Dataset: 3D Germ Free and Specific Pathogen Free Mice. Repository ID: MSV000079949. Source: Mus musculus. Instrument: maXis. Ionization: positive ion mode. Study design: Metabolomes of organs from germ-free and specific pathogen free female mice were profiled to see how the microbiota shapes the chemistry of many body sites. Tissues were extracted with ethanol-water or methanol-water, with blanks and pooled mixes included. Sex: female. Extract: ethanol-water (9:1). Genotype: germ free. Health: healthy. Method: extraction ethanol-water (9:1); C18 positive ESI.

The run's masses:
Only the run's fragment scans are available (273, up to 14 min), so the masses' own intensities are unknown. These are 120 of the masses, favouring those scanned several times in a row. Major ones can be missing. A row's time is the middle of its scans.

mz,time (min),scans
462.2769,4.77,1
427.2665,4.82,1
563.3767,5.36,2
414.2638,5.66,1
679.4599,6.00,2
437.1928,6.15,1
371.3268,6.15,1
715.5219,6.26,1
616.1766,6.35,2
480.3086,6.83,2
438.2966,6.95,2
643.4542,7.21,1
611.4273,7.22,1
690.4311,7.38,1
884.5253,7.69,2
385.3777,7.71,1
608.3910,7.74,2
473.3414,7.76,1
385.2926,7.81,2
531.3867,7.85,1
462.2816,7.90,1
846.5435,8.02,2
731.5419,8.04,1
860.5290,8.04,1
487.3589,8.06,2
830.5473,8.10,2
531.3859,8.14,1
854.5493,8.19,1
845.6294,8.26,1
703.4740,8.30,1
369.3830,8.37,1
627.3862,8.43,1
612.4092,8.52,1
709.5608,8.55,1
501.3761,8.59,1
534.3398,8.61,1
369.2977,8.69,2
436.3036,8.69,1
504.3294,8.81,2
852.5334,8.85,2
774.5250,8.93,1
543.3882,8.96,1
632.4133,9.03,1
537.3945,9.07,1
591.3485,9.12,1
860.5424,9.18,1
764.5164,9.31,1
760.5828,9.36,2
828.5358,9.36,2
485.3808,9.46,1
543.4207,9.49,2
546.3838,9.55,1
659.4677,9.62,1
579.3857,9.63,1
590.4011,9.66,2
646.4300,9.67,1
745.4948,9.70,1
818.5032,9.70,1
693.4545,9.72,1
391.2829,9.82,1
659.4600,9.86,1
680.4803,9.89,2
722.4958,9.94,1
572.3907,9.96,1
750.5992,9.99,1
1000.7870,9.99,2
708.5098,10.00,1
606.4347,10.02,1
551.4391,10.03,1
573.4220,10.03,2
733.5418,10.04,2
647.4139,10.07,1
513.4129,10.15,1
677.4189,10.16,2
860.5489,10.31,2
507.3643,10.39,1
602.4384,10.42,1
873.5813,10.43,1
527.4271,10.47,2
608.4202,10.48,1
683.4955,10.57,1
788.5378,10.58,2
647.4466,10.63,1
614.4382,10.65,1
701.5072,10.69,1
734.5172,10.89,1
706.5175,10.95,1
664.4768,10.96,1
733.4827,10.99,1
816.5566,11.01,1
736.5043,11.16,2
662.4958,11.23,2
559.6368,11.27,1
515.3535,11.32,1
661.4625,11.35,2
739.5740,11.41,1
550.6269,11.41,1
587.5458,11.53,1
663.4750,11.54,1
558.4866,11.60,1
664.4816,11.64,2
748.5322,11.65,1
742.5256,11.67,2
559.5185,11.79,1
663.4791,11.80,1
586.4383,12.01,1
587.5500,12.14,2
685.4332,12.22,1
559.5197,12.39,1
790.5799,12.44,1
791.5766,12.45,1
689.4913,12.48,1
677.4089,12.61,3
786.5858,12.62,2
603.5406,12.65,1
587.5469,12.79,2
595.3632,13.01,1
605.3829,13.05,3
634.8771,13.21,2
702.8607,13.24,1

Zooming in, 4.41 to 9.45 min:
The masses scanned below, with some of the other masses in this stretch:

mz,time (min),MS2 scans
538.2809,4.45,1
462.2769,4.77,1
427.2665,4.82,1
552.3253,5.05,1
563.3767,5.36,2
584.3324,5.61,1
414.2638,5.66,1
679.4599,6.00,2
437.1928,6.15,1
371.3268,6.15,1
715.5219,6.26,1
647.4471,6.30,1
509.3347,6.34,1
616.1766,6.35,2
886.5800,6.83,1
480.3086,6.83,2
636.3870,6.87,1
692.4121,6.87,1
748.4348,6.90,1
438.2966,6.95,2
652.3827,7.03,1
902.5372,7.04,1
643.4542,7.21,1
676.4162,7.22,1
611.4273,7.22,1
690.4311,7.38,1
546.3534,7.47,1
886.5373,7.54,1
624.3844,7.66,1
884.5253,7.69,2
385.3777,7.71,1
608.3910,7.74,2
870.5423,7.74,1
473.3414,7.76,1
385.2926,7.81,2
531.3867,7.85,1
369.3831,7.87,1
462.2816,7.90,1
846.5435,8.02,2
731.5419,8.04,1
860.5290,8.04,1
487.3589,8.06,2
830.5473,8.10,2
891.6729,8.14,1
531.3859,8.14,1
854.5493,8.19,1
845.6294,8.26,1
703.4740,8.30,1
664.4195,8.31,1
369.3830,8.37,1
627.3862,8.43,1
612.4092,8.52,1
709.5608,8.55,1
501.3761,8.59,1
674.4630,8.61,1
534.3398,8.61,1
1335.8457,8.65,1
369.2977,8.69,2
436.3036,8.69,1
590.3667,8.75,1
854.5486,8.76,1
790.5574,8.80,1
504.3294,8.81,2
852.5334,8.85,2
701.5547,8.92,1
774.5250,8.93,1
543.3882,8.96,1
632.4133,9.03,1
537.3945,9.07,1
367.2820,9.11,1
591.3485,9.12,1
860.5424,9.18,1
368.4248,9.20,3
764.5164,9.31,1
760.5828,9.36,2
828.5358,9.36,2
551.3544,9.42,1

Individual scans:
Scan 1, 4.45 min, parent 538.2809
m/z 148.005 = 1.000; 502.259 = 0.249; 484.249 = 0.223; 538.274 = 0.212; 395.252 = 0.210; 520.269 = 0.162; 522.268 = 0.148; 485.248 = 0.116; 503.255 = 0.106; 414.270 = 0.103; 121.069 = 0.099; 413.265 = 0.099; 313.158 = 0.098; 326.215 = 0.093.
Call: Tentatively Taurocholic acid, CC(CCC(=O)NCCS(=O)(=O)O)C1CCC2C3C(O)CC4CC(O)CCC4(C)C3CC(O)C12C or a related isomer (C26H45NO7S, [M+Na]+).
Annotated peaks: m/z 121.069 C5H13OS+; m/z 148.005 C2H7NNaO3S+; m/z 326.215 C18H32NO2S+; m/z 413.265 C24H38NaO4+; m/z 520.269 C26H43NNaO6S+

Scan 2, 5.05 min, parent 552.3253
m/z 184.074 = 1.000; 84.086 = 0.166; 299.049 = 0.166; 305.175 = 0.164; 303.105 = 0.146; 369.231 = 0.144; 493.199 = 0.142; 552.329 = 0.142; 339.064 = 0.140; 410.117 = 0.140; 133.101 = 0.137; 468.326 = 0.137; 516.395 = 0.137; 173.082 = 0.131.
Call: The ion is C26H51NO9P+. This scan alone may not settle the call.

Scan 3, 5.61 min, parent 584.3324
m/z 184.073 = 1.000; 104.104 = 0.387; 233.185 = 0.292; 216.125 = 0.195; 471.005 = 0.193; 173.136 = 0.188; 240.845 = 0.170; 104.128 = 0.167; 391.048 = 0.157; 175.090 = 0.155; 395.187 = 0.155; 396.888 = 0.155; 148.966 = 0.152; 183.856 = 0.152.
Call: A weak lead: PC 22:4;O, C30H52NO9P, [M+H-H2O]+.

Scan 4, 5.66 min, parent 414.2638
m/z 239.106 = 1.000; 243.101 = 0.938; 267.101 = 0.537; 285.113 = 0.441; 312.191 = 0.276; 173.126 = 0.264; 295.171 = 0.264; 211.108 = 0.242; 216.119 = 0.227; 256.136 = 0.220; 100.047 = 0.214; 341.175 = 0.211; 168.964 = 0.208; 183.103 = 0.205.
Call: Tentative composition C25H36NO4+. Much of the strong signal is not assigned to this ion.

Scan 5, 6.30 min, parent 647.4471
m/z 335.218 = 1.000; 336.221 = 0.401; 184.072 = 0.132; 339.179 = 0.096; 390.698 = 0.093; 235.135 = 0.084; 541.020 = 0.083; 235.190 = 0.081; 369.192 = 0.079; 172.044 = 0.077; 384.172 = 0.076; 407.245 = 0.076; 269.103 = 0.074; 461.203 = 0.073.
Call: Tentative composition C36H64NaO8+. This scan alone may not settle the call.
Annotated peaks: m/z 235.190 C12H27O4+; m/z 269.103 C13H17O6+; m/z 335.218 C18H32NaO4+; m/z 369.192 C19H29O7+; m/z 407.245 C23H35O6+

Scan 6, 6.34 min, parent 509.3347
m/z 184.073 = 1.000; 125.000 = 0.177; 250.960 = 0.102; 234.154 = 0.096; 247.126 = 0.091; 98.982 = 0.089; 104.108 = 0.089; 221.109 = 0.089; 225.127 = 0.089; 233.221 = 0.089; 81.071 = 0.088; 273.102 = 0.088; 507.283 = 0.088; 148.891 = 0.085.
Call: Tentative composition C24H50N2O7P+.
Annotated peaks: m/z 104.108 C5H14NO+; m/z 125.000 C2H6O4P+; m/z 184.073 C5H15NO4P+; m/z 225.127 C16H17O+; m/z 233.221 C12H29N2O2+

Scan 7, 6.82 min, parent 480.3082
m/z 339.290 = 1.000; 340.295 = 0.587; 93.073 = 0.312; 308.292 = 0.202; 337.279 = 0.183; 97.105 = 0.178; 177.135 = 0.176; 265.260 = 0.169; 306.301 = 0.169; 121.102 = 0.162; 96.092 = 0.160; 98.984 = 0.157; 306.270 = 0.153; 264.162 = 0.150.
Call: Lipid: LPE 18:1 (C23H46NO7P, [M+H]+).
Annotated peaks: m/z 98.984 H4O4P+; m/z 121.102 C9H13+; m/z 339.290 C21H39O3+

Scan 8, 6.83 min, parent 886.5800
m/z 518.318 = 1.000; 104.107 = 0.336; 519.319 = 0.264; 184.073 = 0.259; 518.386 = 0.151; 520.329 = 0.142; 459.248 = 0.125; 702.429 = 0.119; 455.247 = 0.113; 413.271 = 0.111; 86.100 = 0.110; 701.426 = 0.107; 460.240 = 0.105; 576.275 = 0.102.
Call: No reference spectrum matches. No formula scored well. Low-mass fragments fit 104.107 C5H14NO+.

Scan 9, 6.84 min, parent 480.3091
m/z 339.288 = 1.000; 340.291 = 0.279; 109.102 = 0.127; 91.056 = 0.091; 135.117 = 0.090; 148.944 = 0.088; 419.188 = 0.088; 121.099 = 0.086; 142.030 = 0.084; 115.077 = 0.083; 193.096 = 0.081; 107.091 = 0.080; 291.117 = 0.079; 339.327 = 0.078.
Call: Fragments are those of a lysophosphatidylethanolamine. Mass fits LPE 18:1, C23H46NO7P, as [M+H]+.
Annotated peaks: m/z 109.102 C8H13+; m/z 135.117 C10H15+; m/z 339.288 C21H39O3+; m/z 339.327 C22H43O2+

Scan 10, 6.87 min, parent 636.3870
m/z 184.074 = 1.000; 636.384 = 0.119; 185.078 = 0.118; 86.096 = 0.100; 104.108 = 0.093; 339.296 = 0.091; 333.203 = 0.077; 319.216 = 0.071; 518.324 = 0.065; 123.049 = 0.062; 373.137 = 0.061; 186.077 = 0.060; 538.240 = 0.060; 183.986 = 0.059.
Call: Tentative composition C31H59NO10P+.
Annotated peaks: m/z 86.096 C5H12N+; m/z 104.108 C5H14NO+; m/z 184.074 C5H15NO4P+; m/z 518.324 C26H49NO7P+; m/z 636.384 C31H59NO10P+ (precursor)

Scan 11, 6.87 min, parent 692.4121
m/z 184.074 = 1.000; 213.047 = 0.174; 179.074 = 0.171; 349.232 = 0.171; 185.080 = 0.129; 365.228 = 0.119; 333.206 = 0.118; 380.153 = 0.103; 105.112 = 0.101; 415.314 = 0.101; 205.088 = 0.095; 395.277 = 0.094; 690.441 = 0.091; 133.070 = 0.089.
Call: A weak lead: PC 26:3;O3, C34H62NO11P, [M+H]+. This scan alone may not settle the call.
Annotated peaks: m/z 179.074 C13H9N+•; m/z 184.074 C5H15NO4P+; m/z 333.206 C20H29O4+; m/z 365.228 C28H29+; m/z 395.277 C23H39O5+

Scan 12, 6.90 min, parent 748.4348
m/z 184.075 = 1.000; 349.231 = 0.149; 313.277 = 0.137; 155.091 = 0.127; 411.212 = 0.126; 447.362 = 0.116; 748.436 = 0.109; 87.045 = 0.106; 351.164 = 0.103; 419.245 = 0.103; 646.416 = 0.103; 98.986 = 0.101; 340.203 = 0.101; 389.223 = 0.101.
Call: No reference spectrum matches. No formula scored well. Low-mass fragments fit 87.045 C4H7O2+.

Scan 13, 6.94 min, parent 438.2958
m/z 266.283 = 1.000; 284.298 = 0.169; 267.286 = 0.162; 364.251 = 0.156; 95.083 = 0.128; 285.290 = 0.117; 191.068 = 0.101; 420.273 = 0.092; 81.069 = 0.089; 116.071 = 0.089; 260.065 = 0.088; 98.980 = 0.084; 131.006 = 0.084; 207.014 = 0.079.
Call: A weak lead: LPE O-16:1, C21H44NO6P, [M+H]+. This scan alone may not settle the call.
Annotated peaks: m/z 81.069 C6H9+; m/z 116.071 C5H10NO2+; m/z 266.283 C18H36N+

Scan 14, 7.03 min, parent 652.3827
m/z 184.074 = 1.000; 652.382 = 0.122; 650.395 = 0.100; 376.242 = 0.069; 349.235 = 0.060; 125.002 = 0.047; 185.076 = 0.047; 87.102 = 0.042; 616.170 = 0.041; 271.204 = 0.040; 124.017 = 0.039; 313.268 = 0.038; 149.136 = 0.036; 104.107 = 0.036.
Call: Tentative composition C31H59NO11P+.
Annotated peaks: m/z 184.074 C5H15NO4P+; m/z 349.235 C21H33O4+; m/z 652.382 C31H59NO11P+ (precursor)

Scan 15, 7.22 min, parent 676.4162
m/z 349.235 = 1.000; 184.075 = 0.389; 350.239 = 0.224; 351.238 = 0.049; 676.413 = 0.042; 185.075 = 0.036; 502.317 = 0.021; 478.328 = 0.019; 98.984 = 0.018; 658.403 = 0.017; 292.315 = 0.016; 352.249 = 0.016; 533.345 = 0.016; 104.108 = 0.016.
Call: Tentative composition C34H63NO10P+. This scan alone may not settle the call.

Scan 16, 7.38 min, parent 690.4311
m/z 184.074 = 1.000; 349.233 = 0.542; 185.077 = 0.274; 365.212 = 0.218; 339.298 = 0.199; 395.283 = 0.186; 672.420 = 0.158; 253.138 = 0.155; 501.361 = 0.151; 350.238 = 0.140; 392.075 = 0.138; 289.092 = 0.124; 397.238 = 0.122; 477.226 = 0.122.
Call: C39H54F2N7O2+ fits the precursor's mass; [M+H]+ of C39H53F2N7O2. Structure not assigned.
Annotated peaks: m/z 253.138 C18H18F+; m/z 289.092 C16H13F2NO2+•; m/z 477.226 C25H28FN7O2+•; m/z 672.420 C39H52F2N7O+

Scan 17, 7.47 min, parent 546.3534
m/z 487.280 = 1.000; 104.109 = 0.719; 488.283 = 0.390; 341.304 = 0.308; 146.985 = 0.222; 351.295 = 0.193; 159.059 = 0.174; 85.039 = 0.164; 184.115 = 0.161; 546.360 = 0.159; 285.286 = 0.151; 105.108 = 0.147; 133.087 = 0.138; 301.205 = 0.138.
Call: A weak lead: LPC 18:0, C26H54NO7P, [M+Na]+.

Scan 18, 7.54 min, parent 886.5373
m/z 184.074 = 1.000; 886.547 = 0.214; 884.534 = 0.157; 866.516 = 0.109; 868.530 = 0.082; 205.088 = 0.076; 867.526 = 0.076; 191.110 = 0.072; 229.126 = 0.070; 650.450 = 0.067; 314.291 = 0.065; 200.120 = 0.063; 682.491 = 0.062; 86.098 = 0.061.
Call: Tentative composition C46H81NO13P+. This scan alone may not settle the call.
Structure candidates for C46H80NO13P [M+H]+, most likely first: 10% CCCCCC(O)C=CC1OC(O)CC(O)C1CC=CCCCC(=O)OCC(COP(=O)([O-])OCC[N+](C)(C)C)OC(=O)CCCCCCCCc1oc(CCC)c(C)c1C; 10% CCCCCC(O)C=CC1OC(O)CC(O)C1CC=CCCCC(=O)OC(COC(=O)CCCCCCCCc1oc(CCC)c(C)c1C)COP(=O)([O-])OCC[N+](C)(C)C; 3% CCCCCC(O)C=CC1C(O)CC(O)C1CC(=O)CCCCC(=O)OCC(COP(=O)([O-])OCC[N+](C)(C)C)OC(=O)CCCCCCCCc1oc(CCC)c(C)c1C; 3% CCCCCC(O)C=CC1C(O)CC(O)C1CC(=O)CCCCC(=O)OC(COC(=O)CCCCCCCCc1oc(CCC)c(C)c1C)COP(=O)([O-])OCC[N+](C)(C)C; 74% not listed
Annotated peaks: m/z 184.074 C5H15NO4P+; m/z 682.491 C38H68NO9+; m/z 868.530 C46H79NO12P+; m/z 886.547 C46H81NO13P+ (precursor)

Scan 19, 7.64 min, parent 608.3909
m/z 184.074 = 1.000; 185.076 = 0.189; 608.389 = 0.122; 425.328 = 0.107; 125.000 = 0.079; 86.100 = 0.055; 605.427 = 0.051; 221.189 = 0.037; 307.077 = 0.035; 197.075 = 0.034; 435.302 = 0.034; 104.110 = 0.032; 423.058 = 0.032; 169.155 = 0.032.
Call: A weak lead: PC 22:1;O, C30H58NO9P, [M+H]+.
Annotated peaks: m/z 125.000 C2H6O4P+; m/z 184.074 C5H15NO4P+; m/z 425.328 C25H45O5+; m/z 608.389 C30H59NO9P+ (precursor)

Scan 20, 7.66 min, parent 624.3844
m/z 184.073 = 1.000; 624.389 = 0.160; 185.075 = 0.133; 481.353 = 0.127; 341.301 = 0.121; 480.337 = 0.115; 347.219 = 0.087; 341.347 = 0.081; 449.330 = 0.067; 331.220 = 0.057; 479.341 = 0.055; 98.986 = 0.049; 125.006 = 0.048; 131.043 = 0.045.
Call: Tentative composition C30H59NO10P+. This scan alone may not settle the call.
Annotated peaks: m/z 184.073 C5H15NO4P+; m/z 480.337 C28H49O4P+•; m/z 481.353 C28H49O6+; m/z 624.389 C30H59NO10P+ (precursor)

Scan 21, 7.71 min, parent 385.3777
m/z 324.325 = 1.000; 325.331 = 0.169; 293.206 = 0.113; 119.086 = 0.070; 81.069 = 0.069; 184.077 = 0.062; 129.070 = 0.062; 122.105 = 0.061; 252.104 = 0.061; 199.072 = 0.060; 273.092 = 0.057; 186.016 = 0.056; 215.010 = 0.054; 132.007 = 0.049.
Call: Tentative composition C23H49N2O2+. This scan alone may not settle the call.
Structure candidates for C23H48N2O2 [M+H]+, most likely first: 13% N,N-dimethyl-3-(octadecanoylamino)propan-1-amine oxide, CCCCCCCCCCCCCCCCCC(=O)NCCC[N+](C)(C)[O-]; 87% not listed
Annotated peaks: m/z 81.069 C6H9+; m/z 119.086 C9H11+; m/z 324.325 C21H42NO+

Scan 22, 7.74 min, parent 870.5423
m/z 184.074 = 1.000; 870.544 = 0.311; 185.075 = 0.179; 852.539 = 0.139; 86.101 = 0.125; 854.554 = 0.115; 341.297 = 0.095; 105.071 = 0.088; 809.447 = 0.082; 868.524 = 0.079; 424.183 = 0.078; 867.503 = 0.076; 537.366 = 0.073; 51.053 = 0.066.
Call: Tentative composition C46H81NO12P+. This scan alone may not settle the call.
Annotated peaks: m/z 184.074 C5H15NO4P+; m/z 852.539 C46H79NO11P+; m/z 870.544 C46H81NO12P+ (precursor)

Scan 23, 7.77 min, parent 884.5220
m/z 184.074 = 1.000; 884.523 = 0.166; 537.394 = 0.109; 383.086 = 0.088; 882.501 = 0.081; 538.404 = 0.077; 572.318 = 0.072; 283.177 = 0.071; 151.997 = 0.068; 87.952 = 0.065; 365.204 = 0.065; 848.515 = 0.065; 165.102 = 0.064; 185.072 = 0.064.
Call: Tentative composition C46H79NO13P+. This scan alone may not settle the call.
Annotated peaks: m/z 184.074 C5H15NO4P+; m/z 538.404 C31H57NO4P+; m/z 884.523 C46H79NO13P+ (precursor)

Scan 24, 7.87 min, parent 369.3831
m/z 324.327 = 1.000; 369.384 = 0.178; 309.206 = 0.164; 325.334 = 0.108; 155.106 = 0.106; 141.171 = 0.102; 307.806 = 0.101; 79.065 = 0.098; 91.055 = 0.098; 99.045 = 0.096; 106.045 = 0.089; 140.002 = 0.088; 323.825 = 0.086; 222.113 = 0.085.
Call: Tentative composition C23H49N2O+.
Annotated peaks: m/z 91.055 C7H7+; m/z 324.327 C21H42NO+; m/z 369.384 C23H49N2O+ (precursor)

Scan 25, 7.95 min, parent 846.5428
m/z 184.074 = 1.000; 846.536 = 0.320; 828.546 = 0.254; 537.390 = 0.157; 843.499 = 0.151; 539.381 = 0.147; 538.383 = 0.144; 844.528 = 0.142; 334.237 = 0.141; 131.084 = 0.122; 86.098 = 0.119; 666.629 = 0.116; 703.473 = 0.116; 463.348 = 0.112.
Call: Tentative composition C44H81NO12P+. This scan alone may not settle the call.
Annotated peaks: m/z 184.074 C5H15NO4P+; m/z 334.237 C20H32NO3+; m/z 537.390 C28H58O7P+; m/z 538.383 C27H57NO7P+

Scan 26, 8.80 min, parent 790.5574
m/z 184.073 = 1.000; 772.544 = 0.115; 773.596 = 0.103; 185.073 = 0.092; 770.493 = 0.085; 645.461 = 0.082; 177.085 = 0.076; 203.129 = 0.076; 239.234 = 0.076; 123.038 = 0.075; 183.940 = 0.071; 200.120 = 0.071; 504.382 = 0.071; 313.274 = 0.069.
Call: The ion is C42H81NO10P+.
Annotated peaks: m/z 184.073 C5H15NO4P+; m/z 203.129 C10H19O4+; m/z 313.274 C19H37O3+; m/z 504.382 C27H55NO5P+

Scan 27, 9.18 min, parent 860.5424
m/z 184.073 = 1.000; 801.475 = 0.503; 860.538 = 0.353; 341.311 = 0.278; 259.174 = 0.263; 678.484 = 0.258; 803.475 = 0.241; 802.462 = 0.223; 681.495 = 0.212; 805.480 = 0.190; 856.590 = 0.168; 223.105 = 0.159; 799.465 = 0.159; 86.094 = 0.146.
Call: A weak lead: PC 40:9;O2, C48H78NO10P, [M+H]+.
Annotated peaks: m/z 184.073 C5H15NO4P+; m/z 801.475 C45H70O10P+; m/z 802.462 C44H69NO10P+; m/z 803.475 C44H70NO10P+•; m/z 860.538 C48H79NO10P+ (precursor)

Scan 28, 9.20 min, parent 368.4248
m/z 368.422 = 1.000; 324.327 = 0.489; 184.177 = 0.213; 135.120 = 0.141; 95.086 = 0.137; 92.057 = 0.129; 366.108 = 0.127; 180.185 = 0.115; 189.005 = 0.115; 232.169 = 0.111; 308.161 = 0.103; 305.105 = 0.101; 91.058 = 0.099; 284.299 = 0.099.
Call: Tentative composition C25H54N+. Much of the strong signal is not assigned to this ion.

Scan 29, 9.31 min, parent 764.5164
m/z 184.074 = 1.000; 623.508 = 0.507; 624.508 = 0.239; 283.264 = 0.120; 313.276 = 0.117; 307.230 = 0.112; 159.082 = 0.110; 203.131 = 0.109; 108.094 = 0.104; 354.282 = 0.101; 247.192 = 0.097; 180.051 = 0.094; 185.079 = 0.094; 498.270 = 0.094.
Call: Tentative composition C43H75NO8P+. This scan alone may not settle the call.
Annotated peaks: m/z 184.074 C5H15NO4P+; m/z 203.131 C13H17NO+•; m/z 247.192 C13H27O4+; m/z 283.264 C18H35O2+; m/z 307.230 C22H29N+•; m/z 623.508 C37H70NO4P+•

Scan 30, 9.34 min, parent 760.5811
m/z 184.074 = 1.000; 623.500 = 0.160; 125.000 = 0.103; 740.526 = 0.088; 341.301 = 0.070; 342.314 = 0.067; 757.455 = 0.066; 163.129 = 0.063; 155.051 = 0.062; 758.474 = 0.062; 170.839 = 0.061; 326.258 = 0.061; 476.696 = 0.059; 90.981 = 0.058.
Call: PC 34:1, C42H82NO8P, [M+H]+; phosphatidylcholine by its class-specific fragments.
Annotated peaks: m/z 125.000 C2H6O4P+; m/z 184.074 C5H15NO4P+; m/z 342.314 C24H40N+

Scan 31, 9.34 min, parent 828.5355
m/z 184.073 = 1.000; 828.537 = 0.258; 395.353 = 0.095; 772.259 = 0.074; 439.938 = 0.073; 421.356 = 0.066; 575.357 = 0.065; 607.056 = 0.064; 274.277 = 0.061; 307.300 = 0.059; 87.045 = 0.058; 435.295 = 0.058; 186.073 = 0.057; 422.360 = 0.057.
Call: Tentative composition C44H79NO11P+. Likely class: Glycerophospholipids.
Annotated peaks: m/z 87.045 C4H7O2+; m/z 184.073 C5H15NO4P+; m/z 307.300 C21H39O+; m/z 395.353 C25H47O3+; m/z 435.295 C22H43O8+; m/z 828.537 C44H79NO11P+ (precursor)

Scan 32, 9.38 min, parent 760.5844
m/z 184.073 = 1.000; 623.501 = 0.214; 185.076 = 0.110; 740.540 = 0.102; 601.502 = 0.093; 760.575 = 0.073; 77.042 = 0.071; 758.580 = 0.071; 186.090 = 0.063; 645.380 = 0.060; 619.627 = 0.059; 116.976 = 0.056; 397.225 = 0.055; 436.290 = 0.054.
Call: [M+H]+ of PC 34:1, C42H82NO8P (rule-based lipid annotation).
Annotated peaks: m/z 184.073 C5H15NO4P+; m/z 186.090 C12H12NO+

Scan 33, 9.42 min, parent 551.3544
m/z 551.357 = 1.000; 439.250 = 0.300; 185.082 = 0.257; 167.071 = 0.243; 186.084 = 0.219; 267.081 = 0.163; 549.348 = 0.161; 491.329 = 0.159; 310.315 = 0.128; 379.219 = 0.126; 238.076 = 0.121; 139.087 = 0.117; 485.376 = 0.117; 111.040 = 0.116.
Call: Tentative composition C29H52NaO8+. This scan alone may not settle the call.

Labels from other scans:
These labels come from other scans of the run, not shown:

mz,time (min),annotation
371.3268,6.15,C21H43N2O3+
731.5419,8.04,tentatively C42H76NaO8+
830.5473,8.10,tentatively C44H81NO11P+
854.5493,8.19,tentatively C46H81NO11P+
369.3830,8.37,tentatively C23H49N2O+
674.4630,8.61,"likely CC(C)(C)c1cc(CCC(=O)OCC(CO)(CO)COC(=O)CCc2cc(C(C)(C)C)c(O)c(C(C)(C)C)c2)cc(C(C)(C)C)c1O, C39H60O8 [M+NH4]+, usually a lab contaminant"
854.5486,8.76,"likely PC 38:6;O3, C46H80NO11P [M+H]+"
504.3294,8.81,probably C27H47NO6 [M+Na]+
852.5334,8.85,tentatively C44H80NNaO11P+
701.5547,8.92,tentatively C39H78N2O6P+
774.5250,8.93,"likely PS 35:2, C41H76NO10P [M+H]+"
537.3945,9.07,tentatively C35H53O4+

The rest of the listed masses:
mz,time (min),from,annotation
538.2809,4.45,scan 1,"tentatively Taurocholic acid or an isomer, C26H45NO7S [M+Na]+"
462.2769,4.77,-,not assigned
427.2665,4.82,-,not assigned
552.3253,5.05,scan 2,probably C26H51NO9P+
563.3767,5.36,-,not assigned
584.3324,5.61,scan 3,"tentatively PC 22:4;O, C30H52NO9P [M+H-H2O]+"
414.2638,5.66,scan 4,tentatively C25H36NO4+ (the spectrum may be mixed)
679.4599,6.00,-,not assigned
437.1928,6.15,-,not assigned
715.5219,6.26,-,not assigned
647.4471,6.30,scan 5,tentatively C36H64NaO8+
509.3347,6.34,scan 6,tentatively C24H50N2O7P+
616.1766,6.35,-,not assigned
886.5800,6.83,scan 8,not assigned
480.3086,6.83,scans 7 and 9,"LPE 18:1, C23H46NO7P [M+H]+"
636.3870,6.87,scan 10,tentatively C31H59NO10P+
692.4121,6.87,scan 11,"tentatively PC 26:3;O3, C34H62NO11P [M+H]+"
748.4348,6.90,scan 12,not assigned
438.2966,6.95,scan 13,"tentatively LPE O-16:1, C21H44NO6P [M+H]+"
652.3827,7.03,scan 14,tentatively C31H59NO11P+
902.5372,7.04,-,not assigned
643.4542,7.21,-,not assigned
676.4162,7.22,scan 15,tentatively C34H63NO10P+
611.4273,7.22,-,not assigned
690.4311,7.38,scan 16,probably C39H53F2N7O2 [M+H]+
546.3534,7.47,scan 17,"tentatively LPC 18:0, C26H54NO7P [M+Na]+"
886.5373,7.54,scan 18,tentatively C46H81NO13P+
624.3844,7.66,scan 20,tentatively C30H59NO10P+
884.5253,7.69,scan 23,tentatively C46H79NO13P+
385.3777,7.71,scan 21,tentatively C23H49N2O2+
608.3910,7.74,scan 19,"tentatively PC 22:1;O, C30H58NO9P [M+H]+"
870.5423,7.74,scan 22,tentatively C46H81NO12P+
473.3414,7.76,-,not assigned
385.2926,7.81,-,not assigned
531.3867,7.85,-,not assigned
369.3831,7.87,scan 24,tentatively C23H49N2O+
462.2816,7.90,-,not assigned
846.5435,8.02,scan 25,tentatively C44H81NO12P+
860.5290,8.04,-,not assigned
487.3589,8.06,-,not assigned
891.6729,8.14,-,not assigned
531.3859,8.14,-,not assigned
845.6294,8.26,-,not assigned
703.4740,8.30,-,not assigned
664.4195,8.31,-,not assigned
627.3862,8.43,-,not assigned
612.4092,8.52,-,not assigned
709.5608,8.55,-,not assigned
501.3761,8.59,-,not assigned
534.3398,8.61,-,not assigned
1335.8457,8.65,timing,"probably [2M+Na]+ of the molecule that gives 674.4630 (C39H60O8), usually a lab contaminant"
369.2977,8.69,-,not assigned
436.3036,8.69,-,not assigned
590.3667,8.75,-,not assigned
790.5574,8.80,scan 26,C42H81NO10P+
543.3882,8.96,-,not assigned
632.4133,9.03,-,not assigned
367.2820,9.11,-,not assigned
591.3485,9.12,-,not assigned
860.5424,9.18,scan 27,"tentatively PC 40:9;O2, C48H78NO10P [M+H]+"
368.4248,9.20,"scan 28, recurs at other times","tentatively C25H54N+ (the spectrum may be mixed) (perhaps background, or a peak's tail)"
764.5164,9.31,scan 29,tentatively C43H75NO8P+
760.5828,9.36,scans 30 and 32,"PC 34:1, C42H82NO8P [M+H]+"
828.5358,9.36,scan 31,tentatively C44H79NO11P+
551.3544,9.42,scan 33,tentatively C29H52NaO8+

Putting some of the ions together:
- At 8.61 min, 2 masses probably come from one molecule, likely CC(C)(C)c1cc(CCC(=O)OCC(CO)(CO)COC(=O)CCc2cc(C(C)(C)C)c(O)c(C(C)(C)C)c2)cc(C(C)(C)C)c1O (C39H60O8), usually a lab contaminant: 674.4630 [M+NH4]+ and 1335.8457 [2M+Na]+.